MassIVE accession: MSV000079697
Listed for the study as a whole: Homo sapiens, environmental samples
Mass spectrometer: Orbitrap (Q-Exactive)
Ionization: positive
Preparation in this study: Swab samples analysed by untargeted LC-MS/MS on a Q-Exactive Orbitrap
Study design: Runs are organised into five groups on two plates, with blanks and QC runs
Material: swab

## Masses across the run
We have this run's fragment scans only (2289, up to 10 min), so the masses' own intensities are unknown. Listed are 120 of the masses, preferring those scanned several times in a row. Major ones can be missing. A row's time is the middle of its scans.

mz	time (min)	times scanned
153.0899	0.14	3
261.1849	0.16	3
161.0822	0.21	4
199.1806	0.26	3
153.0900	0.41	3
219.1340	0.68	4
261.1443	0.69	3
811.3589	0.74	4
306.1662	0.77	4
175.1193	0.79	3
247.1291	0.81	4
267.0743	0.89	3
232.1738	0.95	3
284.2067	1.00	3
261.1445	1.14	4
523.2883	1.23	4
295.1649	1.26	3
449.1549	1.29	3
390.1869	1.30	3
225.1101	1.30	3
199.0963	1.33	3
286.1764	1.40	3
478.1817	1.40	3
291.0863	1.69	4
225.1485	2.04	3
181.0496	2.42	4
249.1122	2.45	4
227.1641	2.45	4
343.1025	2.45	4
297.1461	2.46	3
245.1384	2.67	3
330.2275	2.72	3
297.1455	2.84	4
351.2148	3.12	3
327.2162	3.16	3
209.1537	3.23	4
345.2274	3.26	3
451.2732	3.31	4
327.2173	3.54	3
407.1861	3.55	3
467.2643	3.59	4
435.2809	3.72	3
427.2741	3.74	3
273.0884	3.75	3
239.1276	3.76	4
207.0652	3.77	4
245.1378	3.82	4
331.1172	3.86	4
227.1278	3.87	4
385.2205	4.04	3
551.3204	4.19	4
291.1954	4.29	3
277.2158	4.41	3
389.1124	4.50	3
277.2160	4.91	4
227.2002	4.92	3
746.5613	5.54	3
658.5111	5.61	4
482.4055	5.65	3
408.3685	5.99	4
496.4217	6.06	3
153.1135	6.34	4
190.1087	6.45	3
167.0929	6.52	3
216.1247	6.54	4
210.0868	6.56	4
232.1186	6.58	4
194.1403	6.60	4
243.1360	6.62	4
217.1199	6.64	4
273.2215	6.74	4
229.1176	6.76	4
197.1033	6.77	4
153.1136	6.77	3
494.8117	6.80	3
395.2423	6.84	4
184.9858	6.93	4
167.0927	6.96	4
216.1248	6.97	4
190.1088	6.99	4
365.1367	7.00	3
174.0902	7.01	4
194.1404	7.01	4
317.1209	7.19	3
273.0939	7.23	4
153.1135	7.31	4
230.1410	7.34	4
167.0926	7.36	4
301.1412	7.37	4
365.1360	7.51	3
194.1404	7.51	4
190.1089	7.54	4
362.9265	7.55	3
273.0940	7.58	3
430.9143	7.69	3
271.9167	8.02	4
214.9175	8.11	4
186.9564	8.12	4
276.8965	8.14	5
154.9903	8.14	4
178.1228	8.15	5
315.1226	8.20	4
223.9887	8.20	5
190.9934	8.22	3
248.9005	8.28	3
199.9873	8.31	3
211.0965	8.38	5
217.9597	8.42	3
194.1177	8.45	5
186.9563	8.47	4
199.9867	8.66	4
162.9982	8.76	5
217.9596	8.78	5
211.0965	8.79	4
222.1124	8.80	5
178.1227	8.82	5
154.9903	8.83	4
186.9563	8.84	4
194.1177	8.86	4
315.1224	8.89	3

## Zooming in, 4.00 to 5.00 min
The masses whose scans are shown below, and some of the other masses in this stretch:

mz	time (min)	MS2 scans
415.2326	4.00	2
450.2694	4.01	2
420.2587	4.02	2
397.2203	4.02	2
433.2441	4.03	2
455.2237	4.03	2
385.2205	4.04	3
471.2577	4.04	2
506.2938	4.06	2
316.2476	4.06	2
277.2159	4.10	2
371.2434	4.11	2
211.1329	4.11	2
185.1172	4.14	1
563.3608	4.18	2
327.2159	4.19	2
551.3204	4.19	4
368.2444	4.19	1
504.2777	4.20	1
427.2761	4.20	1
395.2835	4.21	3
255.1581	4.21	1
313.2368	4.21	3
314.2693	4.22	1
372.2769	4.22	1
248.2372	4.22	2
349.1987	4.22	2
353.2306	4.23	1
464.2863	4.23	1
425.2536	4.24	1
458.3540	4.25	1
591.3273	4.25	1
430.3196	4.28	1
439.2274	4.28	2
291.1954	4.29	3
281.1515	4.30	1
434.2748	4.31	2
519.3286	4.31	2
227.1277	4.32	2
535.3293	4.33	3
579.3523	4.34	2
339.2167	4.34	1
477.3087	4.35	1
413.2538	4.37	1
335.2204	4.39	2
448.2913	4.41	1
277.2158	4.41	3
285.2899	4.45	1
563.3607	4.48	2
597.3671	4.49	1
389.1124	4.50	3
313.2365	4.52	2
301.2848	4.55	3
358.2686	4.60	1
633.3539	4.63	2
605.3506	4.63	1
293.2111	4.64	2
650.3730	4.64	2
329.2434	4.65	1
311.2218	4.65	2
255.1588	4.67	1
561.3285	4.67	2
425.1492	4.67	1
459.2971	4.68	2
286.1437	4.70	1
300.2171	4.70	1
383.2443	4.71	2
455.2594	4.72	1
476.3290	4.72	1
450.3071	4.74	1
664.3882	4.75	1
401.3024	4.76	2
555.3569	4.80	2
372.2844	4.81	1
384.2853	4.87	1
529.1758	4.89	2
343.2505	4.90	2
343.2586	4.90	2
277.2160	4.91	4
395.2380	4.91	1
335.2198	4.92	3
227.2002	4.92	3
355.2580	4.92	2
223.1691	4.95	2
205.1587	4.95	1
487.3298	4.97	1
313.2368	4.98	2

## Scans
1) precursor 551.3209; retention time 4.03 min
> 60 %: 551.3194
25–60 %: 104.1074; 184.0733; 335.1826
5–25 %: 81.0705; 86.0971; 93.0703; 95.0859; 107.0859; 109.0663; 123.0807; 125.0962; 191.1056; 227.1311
Low-mass fragments fit 125.0962 C8H13O+, 123.0807 C8H11O+, 107.0859 C8H11+, 104.1074 C5H14NO+, 95.0859 C7H11+, 93.0703 C7H9+, 86.0971 C5H12N+, 81.0705 C6H9+.

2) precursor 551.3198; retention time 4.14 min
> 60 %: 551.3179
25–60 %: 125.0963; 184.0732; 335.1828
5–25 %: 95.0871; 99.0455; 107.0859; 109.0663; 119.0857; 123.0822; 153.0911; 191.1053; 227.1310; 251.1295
Low-mass fragments fit 125.0963 C8H13O+, 119.0857 C9H11+, 107.0859 C8H11+.

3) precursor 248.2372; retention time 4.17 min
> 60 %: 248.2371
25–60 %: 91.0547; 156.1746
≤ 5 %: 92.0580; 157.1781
Tentatively Benzyl-dimethyl-octylammonium, CCCCCCCC[N+](C)(C)Cc1ccccc1 (C17H30N, [M]+). Estimated probability 0.64. Likely class: Benzene and substituted derivatives.
Assigned peaks:
  91.0547: C7H7+
  156.1746: C10H22N+
  248.2371: C17H30N+ (precursor)
Structure candidates for C17H30N [M]+, most likely first:
  Benzyl-dimethyl-octylammonium, CCCCCCCC[N+](C)(C)Cc1ccccc1: 64%
  something else: 36%

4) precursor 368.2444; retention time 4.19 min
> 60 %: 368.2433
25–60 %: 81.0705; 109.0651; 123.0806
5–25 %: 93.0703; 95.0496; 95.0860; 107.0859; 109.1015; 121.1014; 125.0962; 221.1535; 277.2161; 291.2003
Tentative composition C20H34NO5+. Estimated probability 0.80.
Assigned peaks:
  81.0705: C6H9+
  93.0703: C7H9+
  95.0496: C6H7O+
  95.0860: C7H11+
  107.0859: C8H11+
  109.0651: C7H9O+
  109.1015: C8H13+
  121.1014: C9H13+
  123.0806: C8H11O+
  125.0962: C8H13O+
  221.1535: C14H21O2+
  277.2161: C18H29O2+
  368.2433: C20H34NO5+ (precursor)

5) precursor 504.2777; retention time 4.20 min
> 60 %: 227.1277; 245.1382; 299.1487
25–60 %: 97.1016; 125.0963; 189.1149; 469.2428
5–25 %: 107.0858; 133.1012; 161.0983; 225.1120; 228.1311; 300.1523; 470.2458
Losses from the precursor: H2O + NH3 to 469.2428. Low-mass fragments fit 133.1012 C10H13+, 125.0963 C8H13O+, 107.0858 C8H11+, 97.1016 C7H13+.

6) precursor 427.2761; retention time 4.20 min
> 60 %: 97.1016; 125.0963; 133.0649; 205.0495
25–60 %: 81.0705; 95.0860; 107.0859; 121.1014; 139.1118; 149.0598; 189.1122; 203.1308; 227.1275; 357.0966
Low-mass fragments fit 125.0963 C8H13O+, 121.1014 C9H13+, 107.0859 C8H11+, 97.1016 C7H13+, 95.0860 C7H11+, 81.0705 C6H9+.

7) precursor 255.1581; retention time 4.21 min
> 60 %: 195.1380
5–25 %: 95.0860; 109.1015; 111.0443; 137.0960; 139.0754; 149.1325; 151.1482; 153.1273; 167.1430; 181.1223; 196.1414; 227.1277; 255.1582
Ion C14H23O4+, likely [M+H]+ of C14H22O4; structure open. Estimated probability 0.88.
Assigned peaks:
  95.0860: C7H11+
  109.1015: C8H13+
  111.0443: C6H7O2+
  137.0960: C9H13O+
  139.0754: C8H11O2+
  149.1325: C11H17+
  151.1482: C11H19+
  153.1273: C10H17O+
  167.1430: C11H19O+
  181.1223: C11H17O2+
  195.1380: C12H19O2+
  227.1277: C12H19O4+
  255.1582: C14H23O4+ (precursor)

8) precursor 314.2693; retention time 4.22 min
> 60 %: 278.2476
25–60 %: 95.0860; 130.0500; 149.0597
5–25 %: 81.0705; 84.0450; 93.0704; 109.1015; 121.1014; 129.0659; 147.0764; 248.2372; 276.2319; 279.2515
Ion C18H36NO3+, likely [M+H]+ of C18H35NO3; structure open. Estimated probability 0.77.
Assigned peaks:
  81.0705: C6H9+
  84.0450: C4H6NO+
  93.0704: C7H9+
  95.0860: C7H11+
  109.1015: C8H13+
  121.1014: C9H13+
  130.0500: C5H8NO3+
  248.2372: C17H30N+
  278.2476: C18H32NO+

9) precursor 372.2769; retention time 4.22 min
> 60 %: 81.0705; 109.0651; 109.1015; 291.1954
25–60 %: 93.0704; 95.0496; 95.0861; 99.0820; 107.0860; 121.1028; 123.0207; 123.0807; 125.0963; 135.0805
Low-mass fragments fit 125.0963 C8H13O+, 123.0807 C8H11O+, 109.1015 C8H13+, 109.0651 C7H9O+, 107.0860 C8H11+, 95.0861 C7H11+, 95.0496 C6H7O+, 93.0704 C7H9+, 81.0705 C6H9+.

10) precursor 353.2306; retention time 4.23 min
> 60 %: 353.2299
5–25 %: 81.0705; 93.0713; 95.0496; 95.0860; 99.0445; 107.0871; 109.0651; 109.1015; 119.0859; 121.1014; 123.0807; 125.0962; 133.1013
Low-mass fragments fit 133.1013 C10H13+, 125.0962 C8H13O+, 123.0807 C8H11O+, 121.1014 C9H13+, 119.0859 C9H11+, 109.1015 C8H13+, 109.0651 C7H9O+, 99.0445 C5H7O2+, 95.0860 C7H11+, 95.0496 C6H7O+, 81.0705 C6H9+.

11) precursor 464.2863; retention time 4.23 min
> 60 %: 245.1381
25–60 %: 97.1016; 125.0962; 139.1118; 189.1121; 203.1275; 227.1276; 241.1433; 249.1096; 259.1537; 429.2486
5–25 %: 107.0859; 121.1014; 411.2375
Tentative composition C22H42NO9+.
Assigned peaks:
  97.1016: C7H13+
  107.0859: C8H11+
  121.1014: C9H13+
  125.0962: C8H13O+
  139.1118: C9H15O+
  189.1121: C9H17O4+
  203.1275: C10H19O4+
  227.1276: C12H19O4+
  241.1433: C13H21O4+
  245.1381: C12H21O5+
  259.1537: C13H23O5+
  411.2375: C22H35O7+
  429.2486: C22H37O8+

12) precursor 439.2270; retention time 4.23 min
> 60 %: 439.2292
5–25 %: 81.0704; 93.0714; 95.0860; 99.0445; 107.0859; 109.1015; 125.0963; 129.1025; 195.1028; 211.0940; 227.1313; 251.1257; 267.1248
Low-mass fragments fit 129.1025 C6H13N2O+, 125.0963 C8H13O+, 109.1015 C8H13+, 107.0859 C8H11+, 99.0445 C5H7O2+, 95.0860 C7H11+, 81.0704 C6H9+.

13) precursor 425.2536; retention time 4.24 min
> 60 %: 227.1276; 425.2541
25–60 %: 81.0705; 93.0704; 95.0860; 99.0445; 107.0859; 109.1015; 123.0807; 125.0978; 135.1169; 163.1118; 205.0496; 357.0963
Low-mass fragments fit 135.1169 C10H15+, 123.0807 C8H11O+, 109.1015 C8H13+, 107.0859 C8H11+, 99.0445 C5H7O2+, 95.0860 C7H11+, 93.0704 C7H9+, 81.0705 C6H9+.

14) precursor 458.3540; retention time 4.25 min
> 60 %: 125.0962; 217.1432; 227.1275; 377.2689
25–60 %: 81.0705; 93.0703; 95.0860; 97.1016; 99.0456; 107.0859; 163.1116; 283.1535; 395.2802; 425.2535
Low-mass fragments fit 125.0962 C8H13O+, 107.0859 C8H11+, 97.1016 C7H13+, 95.0860 C7H11+, 93.0703 C7H9+, 81.0705 C6H9+.

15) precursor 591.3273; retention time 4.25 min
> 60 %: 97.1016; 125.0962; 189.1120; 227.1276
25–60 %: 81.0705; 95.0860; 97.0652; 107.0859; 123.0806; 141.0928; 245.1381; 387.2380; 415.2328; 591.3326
Low-mass fragments fit 125.0962 C8H13O+, 123.0806 C8H11O+, 107.0859 C8H11+, 97.1016 C7H13+, 97.0652 C6H9O+, 95.0860 C7H11+, 81.0705 C6H9+. Ranked ion formulas (unconfirmed): C31H47N2O9+, score 0.26.

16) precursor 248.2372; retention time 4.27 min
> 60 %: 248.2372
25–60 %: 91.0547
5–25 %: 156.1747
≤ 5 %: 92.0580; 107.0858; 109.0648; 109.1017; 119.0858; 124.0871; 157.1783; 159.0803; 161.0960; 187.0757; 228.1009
Ion C17H30N+, likely [M]+ of C17H30N; structure open. Estimated probability 0.71. Likely class: Benzene and substituted derivatives.
Assigned peaks:
  91.0547: C7H7+
  109.1017: C8H13+
  156.1747: C10H22N+
  248.2372: C17H30N+ (precursor)
Structure candidates for C17H30N [M]+, most likely first:
  Benzyl-dimethyl-octylammonium, CCCCCCCC[N+](C)(C)Cc1ccccc1: 20%
  something else: 80%

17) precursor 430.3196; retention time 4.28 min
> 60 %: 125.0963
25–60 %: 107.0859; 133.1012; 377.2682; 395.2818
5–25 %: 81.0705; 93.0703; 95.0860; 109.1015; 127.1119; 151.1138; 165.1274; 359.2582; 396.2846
Losses from the precursor: H2O + NH3 to 395.2818. Low-mass fragments fit 133.1012 C10H13+, 127.1119 C8H15O+, 125.0963 C8H13O+, 109.1015 C8H13+, 107.0859 C8H11+, 95.0860 C7H11+, 93.0703 C7H9+, 81.0705 C6H9+.

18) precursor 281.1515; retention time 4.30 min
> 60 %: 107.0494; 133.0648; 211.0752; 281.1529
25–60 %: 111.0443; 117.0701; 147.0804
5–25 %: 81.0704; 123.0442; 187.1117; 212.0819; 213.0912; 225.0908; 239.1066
Tentative composition C19H21O2+. Estimated probability 0.71.
Assigned peaks:
  81.0704: C6H9+
  107.0494: C7H7O+
  111.0443: C6H7O2+
  117.0701: C9H9+
  123.0442: C7H7O2+
  133.0648: C9H9O+
  147.0804: C10H11O+
  187.1117: C13H15O+
  211.0752: C14H11O2+
  213.0912: C14H13O2+
  225.0908: C15H13O2+
  239.1066: C16H15O2+
  281.1529: C19H21O2+ (precursor)

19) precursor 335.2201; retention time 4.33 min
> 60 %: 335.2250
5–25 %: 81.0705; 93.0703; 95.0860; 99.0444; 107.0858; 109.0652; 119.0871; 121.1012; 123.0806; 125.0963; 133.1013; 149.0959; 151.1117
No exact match. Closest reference: FA 18:3;O2 ([M+H-H2O]+ 293.2111), shifted by +42.0106 (+C2H2O). Ion formula C20H31O4+. The formula is firmer than the structure.
Assigned peaks:
  81.0705: C6H9+
  93.0703: C7H9+
  95.0860: C7H11+
  107.0858: C8H11+
  109.0652: C7H9O+
  121.1012: C9H13+
  123.0806: C8H11O+
  125.0963: C8H13O+
  133.1013: C10H13+
  149.0959: C10H13O+
  151.1117: C10H15O+
  335.2250: C20H31O4+ (precursor)

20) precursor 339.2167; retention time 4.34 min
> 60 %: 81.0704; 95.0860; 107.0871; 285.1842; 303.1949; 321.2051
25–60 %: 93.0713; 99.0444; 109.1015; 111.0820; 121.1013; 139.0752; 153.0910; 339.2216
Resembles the [M+H-H2O]+ spectrum of FA 18:2;O3 (m/z 311.2217); the precursor differs by +CO. That gives C19H31O5+. The formula is firmer than the structure.
Assigned peaks:
  81.0704: C6H9+
  95.0860: C7H11+
  109.1015: C8H13+
  121.1013: C9H13+
  139.0752: C8H11O2+
  153.0910: C9H13O2+
  285.1842: C19H25O2+
  303.1949: C19H27O3+
  321.2051: C19H29O4+

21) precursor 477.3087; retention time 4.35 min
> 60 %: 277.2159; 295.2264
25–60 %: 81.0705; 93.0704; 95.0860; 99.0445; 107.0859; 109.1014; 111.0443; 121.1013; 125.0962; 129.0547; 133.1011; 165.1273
Low-mass fragments fit 133.1011 C10H13+, 129.0547 C6H9O3+, 125.0962 C8H13O+, 121.1013 C9H13+, 111.0443 C6H7O2+, 109.1014 C8H13+, 107.0859 C8H11+, 99.0445 C5H7O2+, 95.0860 C7H11+, 93.0704 C7H9+, 81.0705 C6H9+.

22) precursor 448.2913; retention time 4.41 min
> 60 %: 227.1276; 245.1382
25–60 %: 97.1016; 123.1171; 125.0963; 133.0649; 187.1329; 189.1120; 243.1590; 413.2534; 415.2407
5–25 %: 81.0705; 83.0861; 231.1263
Composition C22H42NO8+; not identified further. Estimated probability 0.99.
Assigned peaks:
  81.0705: C6H9+
  83.0861: C6H11+
  97.1016: C7H13+
  123.1171: C9H15+
  125.0963: C8H13O+
  133.0649: C9H9O+
  187.1329: C10H19O3+
  189.1120: C9H17O4+
  227.1276: C12H19O4+
  231.1263: C14H17NO2+•
  243.1590: C13H23O4+
  245.1382: C12H21O5+
  413.2534: C22H37O7+

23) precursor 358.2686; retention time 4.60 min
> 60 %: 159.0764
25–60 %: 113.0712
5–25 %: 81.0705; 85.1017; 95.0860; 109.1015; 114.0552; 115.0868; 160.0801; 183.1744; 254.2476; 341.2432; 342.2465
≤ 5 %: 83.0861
Citrulline-C12:0, C18H35N3O4, [M+H]+, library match (level 2). SMILES CCCCCCCCCCCC(=O)NC(CCCNC(N)=O)C(=O)O Chain isomers are possible.
Assigned peaks:
  81.0705: C6H9+
  83.0861: C6H11+
  85.1017: C6H13+
  95.0860: C7H11+
  109.1015: C8H13+
  113.0712: C5H9N2O+
  114.0552: C5H8NO2+
  115.0868: C5H11N2O+
  159.0764: C6H11N2O3+
  183.1744: C12H23O+
  254.2476: C16H32NO+
  341.2432: C18H33N2O4+

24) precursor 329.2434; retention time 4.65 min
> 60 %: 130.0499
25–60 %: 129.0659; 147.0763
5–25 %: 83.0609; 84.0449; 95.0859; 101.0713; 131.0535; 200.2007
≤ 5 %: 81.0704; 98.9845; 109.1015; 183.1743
Level 2: C17H32N2O4 | [M+H]+ | CCCCCCCCCCCC(=O)NC(CCC(N)=O)C(=O)O Branching and double-bond position are not determined by this spectrum.
Assigned peaks:
  81.0704: C6H9+
  83.0609: C4H7N2+
  84.0449: C4H6NO+
  95.0859: C7H11+
  101.0713: C4H9N2O+
  109.1015: C8H13+
  129.0659: C5H9N2O2+
  130.0499: C5H8NO3+
  147.0763: C5H11N2O3+
  183.1743: C12H23O+
  200.2007: C12H26NO+

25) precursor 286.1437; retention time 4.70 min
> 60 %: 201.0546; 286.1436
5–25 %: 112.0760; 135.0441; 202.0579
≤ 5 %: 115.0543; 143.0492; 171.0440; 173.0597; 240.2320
[M+H]+, C17H19NO3, O=C(C=CC=Cc1ccc2c(c1)OCO2)N1CCCCC1, Piperine [level 2].
Assigned peaks:
  112.0760: C6H10NO+ (*C(=O)N1CCCCC1)
  115.0543: C9H7+
  135.0441: C8H7O2+
  143.0492: C10H7O+
  171.0440: C11H7O2+
  173.0597: C11H9O2+ (*C=CC=Cc1ccc2c(c1)OCO2)
  201.0546: C12H9O3+ (*C(=O)C=CC=Cc1ccc2c(c1)OCO2)
  286.1436: C17H20NO3+ (precursor)

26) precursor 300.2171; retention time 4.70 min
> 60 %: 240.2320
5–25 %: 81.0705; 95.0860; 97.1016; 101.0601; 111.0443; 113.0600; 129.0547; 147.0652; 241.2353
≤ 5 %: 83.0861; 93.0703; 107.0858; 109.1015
Tentative composition C16H30NO4+. Estimated probability 0.81.
Assigned peaks:
  81.0705: C6H9+
  83.0861: C6H11+
  93.0703: C7H9+
  95.0860: C7H11+
  97.1016: C7H13+
  101.0601: C5H9O2+
  111.0443: C6H7O2+
  113.0600: C6H9O2+
  129.0547: C6H9O3+
  147.0652: C6H11O4+

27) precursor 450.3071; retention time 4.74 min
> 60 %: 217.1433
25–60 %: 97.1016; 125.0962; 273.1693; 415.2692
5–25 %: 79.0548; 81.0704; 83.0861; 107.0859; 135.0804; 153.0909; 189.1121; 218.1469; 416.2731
Composition C22H44NO8+; not identified further. Estimated probability 0.98.
Assigned peaks:
  79.0548: C6H7+
  81.0704: C6H9+
  83.0861: C6H11+
  97.1016: C7H13+
  107.0859: C8H11+
  125.0962: C8H13O+
  135.0804: C9H11O+
  153.0909: C9H13O2+
  189.1121: C9H17O4+
  217.1433: C11H21O4+
  273.1693: C14H25O5+
  415.2692: C22H39O7+

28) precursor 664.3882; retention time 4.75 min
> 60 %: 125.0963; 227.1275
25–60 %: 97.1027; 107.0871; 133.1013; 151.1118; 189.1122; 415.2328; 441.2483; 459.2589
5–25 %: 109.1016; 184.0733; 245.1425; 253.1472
Composition C32H58NO13+; not identified further. Estimated probability 0.99.
Assigned peaks:
  109.1016: C8H13+
  125.0963: C8H13O+
  133.1013: C10H13+
  151.1118: C10H15O+
  189.1122: C9H17O4+
  227.1275: C12H19O4+
  245.1425: C15H19NO2+•
  253.1472: C17H19NO+•
  415.2328: C21H35O8+
  441.2483: C23H37O8+
  459.2589: C23H39O9+

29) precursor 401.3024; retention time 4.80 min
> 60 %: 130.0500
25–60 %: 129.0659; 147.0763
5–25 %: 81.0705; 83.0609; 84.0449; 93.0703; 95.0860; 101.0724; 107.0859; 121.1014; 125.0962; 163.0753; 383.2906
Ion C21H41N2O5+, likely [M+H]+ of C21H40N2O5; structure open. Estimated probability 0.98. Likely class: Carboxylic acids and derivatives.
Assigned peaks:
  81.0705: C6H9+
  83.0609: C4H7N2+
  84.0449: C4H6NO+
  93.0703: C7H9+
  95.0860: C7H11+
  107.0859: C8H11+
  121.1014: C9H13+
  125.0962: C8H13O+
  129.0659: C5H9N2O2+
  130.0500: C5H8NO3+
  147.0763: C5H11N2O3+
  163.0753: C10H11O2+
  383.2906: C21H39N2O4+

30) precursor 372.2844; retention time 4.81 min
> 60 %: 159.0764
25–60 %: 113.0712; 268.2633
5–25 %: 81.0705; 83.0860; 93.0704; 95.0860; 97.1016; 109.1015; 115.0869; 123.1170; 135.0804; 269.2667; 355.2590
Tentative composition C19H38N3O4+. Estimated probability 0.52. Likely class: Carboxylic acids and derivatives.
Assigned peaks:
  81.0705: C6H9+
  83.0860: C6H11+
  93.0704: C7H9+
  95.0860: C7H11+
  97.1016: C7H13+
  109.1015: C8H13+
  113.0712: C5H9N2O+
  115.0869: C5H11N2O+
  123.1170: C9H15+
  135.0804: C9H11O+
  159.0764: C6H11N2O3+
  268.2633: C17H34NO+
  355.2590: C19H35N2O4+

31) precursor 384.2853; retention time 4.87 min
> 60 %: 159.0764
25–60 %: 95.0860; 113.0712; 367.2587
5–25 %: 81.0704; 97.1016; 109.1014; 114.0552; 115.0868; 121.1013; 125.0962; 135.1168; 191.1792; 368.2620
FA 14:1 amide of citrulline, C20H37N3O4, [M+H]+ (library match). Belongs to N-acyl amide.
Assigned peaks:
  81.0704: C6H9+
  95.0860: C7H11+
  97.1016: C7H13+
  109.1014: C8H13+
  113.0712: C5H9N2O+
  114.0552: C5H8NO2+
  115.0868: C5H11N2O+
  121.1013: C9H13+
  125.0962: C8H13O+
  135.1168: C10H15+
  159.0764: C6H11N2O3+
  191.1792: C14H23+
  367.2587: C20H35N2O4+

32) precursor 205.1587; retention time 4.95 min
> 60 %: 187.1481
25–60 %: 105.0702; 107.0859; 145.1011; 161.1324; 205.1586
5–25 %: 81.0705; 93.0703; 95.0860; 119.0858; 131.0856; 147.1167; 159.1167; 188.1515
Composition C14H21O+; not identified further. Estimated probability 1.00.
Assigned peaks:
  81.0705: C6H9+
  93.0703: C7H9+
  95.0860: C7H11+
  105.0702: C8H9+
  107.0859: C8H11+
  119.0858: C9H11+
  131.0856: C10H11+
  145.1011: C11H13+
  147.1167: C11H15+
  159.1167: C12H15+
  161.1324: C12H17+
  187.1481: C14H19+
  205.1586: C14H21O+ (precursor)

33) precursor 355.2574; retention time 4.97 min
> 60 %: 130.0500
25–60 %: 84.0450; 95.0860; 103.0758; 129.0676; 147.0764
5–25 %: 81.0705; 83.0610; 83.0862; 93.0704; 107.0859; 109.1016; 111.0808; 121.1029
Ion C19H35N2O4+, likely [M+H]+ of C19H34N2O4; structure open. Estimated probability 0.92. Likely class: Carboxylic acids and derivatives.
Assigned peaks:
  81.0705: C6H9+
  83.0610: C4H7N2+
  83.0862: C6H11+
  84.0450: C4H6NO+
  93.0704: C7H9+
  95.0860: C7H11+
  103.0758: C5H11O2+
  107.0859: C8H11+
  109.1016: C8H13+
  111.0808: C7H11O+
  130.0500: C5H8NO3+
  147.0764: C5H11N2O3+

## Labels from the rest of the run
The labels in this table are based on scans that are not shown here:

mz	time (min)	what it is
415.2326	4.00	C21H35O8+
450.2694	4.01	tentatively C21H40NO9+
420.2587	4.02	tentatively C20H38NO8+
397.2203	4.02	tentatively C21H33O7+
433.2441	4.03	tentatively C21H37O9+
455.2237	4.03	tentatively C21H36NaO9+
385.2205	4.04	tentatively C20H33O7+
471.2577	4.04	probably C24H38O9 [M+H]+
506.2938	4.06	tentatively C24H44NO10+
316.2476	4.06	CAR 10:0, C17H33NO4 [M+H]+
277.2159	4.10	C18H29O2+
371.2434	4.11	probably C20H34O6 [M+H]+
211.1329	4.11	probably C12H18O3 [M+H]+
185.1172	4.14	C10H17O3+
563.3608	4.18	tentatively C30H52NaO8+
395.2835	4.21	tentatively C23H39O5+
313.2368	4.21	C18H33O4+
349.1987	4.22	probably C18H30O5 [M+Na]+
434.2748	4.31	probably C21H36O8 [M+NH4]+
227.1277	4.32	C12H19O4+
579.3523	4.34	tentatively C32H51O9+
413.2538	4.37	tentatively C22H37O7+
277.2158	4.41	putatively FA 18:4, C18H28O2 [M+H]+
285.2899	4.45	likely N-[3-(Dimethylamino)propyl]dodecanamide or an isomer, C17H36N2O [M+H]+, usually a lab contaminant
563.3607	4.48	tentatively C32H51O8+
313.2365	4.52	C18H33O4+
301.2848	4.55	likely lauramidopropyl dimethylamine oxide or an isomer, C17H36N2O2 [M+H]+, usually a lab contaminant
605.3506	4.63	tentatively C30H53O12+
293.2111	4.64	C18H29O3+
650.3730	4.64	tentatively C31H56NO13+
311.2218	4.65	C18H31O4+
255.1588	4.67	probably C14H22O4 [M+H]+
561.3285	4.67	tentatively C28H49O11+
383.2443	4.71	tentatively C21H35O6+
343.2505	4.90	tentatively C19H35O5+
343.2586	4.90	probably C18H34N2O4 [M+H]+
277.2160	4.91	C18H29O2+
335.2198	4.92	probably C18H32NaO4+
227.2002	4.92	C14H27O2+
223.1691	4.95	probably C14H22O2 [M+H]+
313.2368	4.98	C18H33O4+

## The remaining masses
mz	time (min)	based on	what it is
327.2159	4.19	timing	probably [M+H]+ of the molecule that gives 349.1987 (C18H30O5)
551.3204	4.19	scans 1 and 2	not assigned
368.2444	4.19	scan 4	tentatively C20H34NO5+
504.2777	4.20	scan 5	not assigned
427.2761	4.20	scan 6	not assigned
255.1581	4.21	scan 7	probably C14H22O4 [M+H]+
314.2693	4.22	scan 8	probably C18H35NO3 [M+H]+
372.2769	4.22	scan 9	not assigned
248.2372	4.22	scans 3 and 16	tentatively Benzyl-dimethyl-octylammonium, C17H30N [M]+, usually a lab contaminant
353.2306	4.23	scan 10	not assigned
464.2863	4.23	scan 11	tentatively C22H42NO9+
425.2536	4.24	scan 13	not assigned
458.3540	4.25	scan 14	not assigned
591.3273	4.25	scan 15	not assigned
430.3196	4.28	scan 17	not assigned
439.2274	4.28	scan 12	not assigned
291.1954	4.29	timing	probably [M+H-2H2O]+ of the molecule that gives 349.1987 (C18H30O5)
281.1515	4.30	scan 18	tentatively C19H21O2+
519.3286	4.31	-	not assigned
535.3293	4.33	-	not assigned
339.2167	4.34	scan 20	C19H31O5+
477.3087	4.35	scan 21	not assigned
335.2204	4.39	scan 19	C20H31O4+
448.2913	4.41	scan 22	C22H42NO8+
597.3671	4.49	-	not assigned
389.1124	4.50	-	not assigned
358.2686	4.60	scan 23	putatively Citrulline-C12:0 or an isomer, C18H35N3O4 [M+H]+
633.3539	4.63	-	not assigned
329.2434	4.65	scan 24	putatively CCCCCCCCCCCC(=O)NC(CCC(N)=O)C(=O)O or an isomer, C17H32N2O4 [M+H]+
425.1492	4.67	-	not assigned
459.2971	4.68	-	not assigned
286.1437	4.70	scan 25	putatively Piperine, C17H19NO3 [M+H]+
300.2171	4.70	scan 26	tentatively C16H30NO4+
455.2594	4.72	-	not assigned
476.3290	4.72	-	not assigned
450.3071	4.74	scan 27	C22H44NO8+
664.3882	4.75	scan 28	C32H58NO13+
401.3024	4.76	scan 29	probably C21H40N2O5 [M+H]+
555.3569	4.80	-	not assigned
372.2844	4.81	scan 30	tentatively C19H38N3O4+
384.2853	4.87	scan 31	putatively FA 14:1 amide of citrulline, C20H37N3O4 [M+H]+
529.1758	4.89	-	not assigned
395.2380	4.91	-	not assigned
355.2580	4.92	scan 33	probably C19H34N2O4 [M+H]+
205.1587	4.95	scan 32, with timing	probably [M+H-H2O]+ of the molecule that gives 223.1691 (C14H22O2)
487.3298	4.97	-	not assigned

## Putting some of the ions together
- At 4.22 min, 3 masses probably come from one molecule, C18H30O5: 349.1987 [M+Na]+, 327.2159 [M+H]+ and 291.1954 [M+H-2H2O]+.
- At 4.95 min, 2 masses probably come from one molecule, C14H22O2: 223.1691 [M+H]+ and 205.1587 [M+H-H2O]+.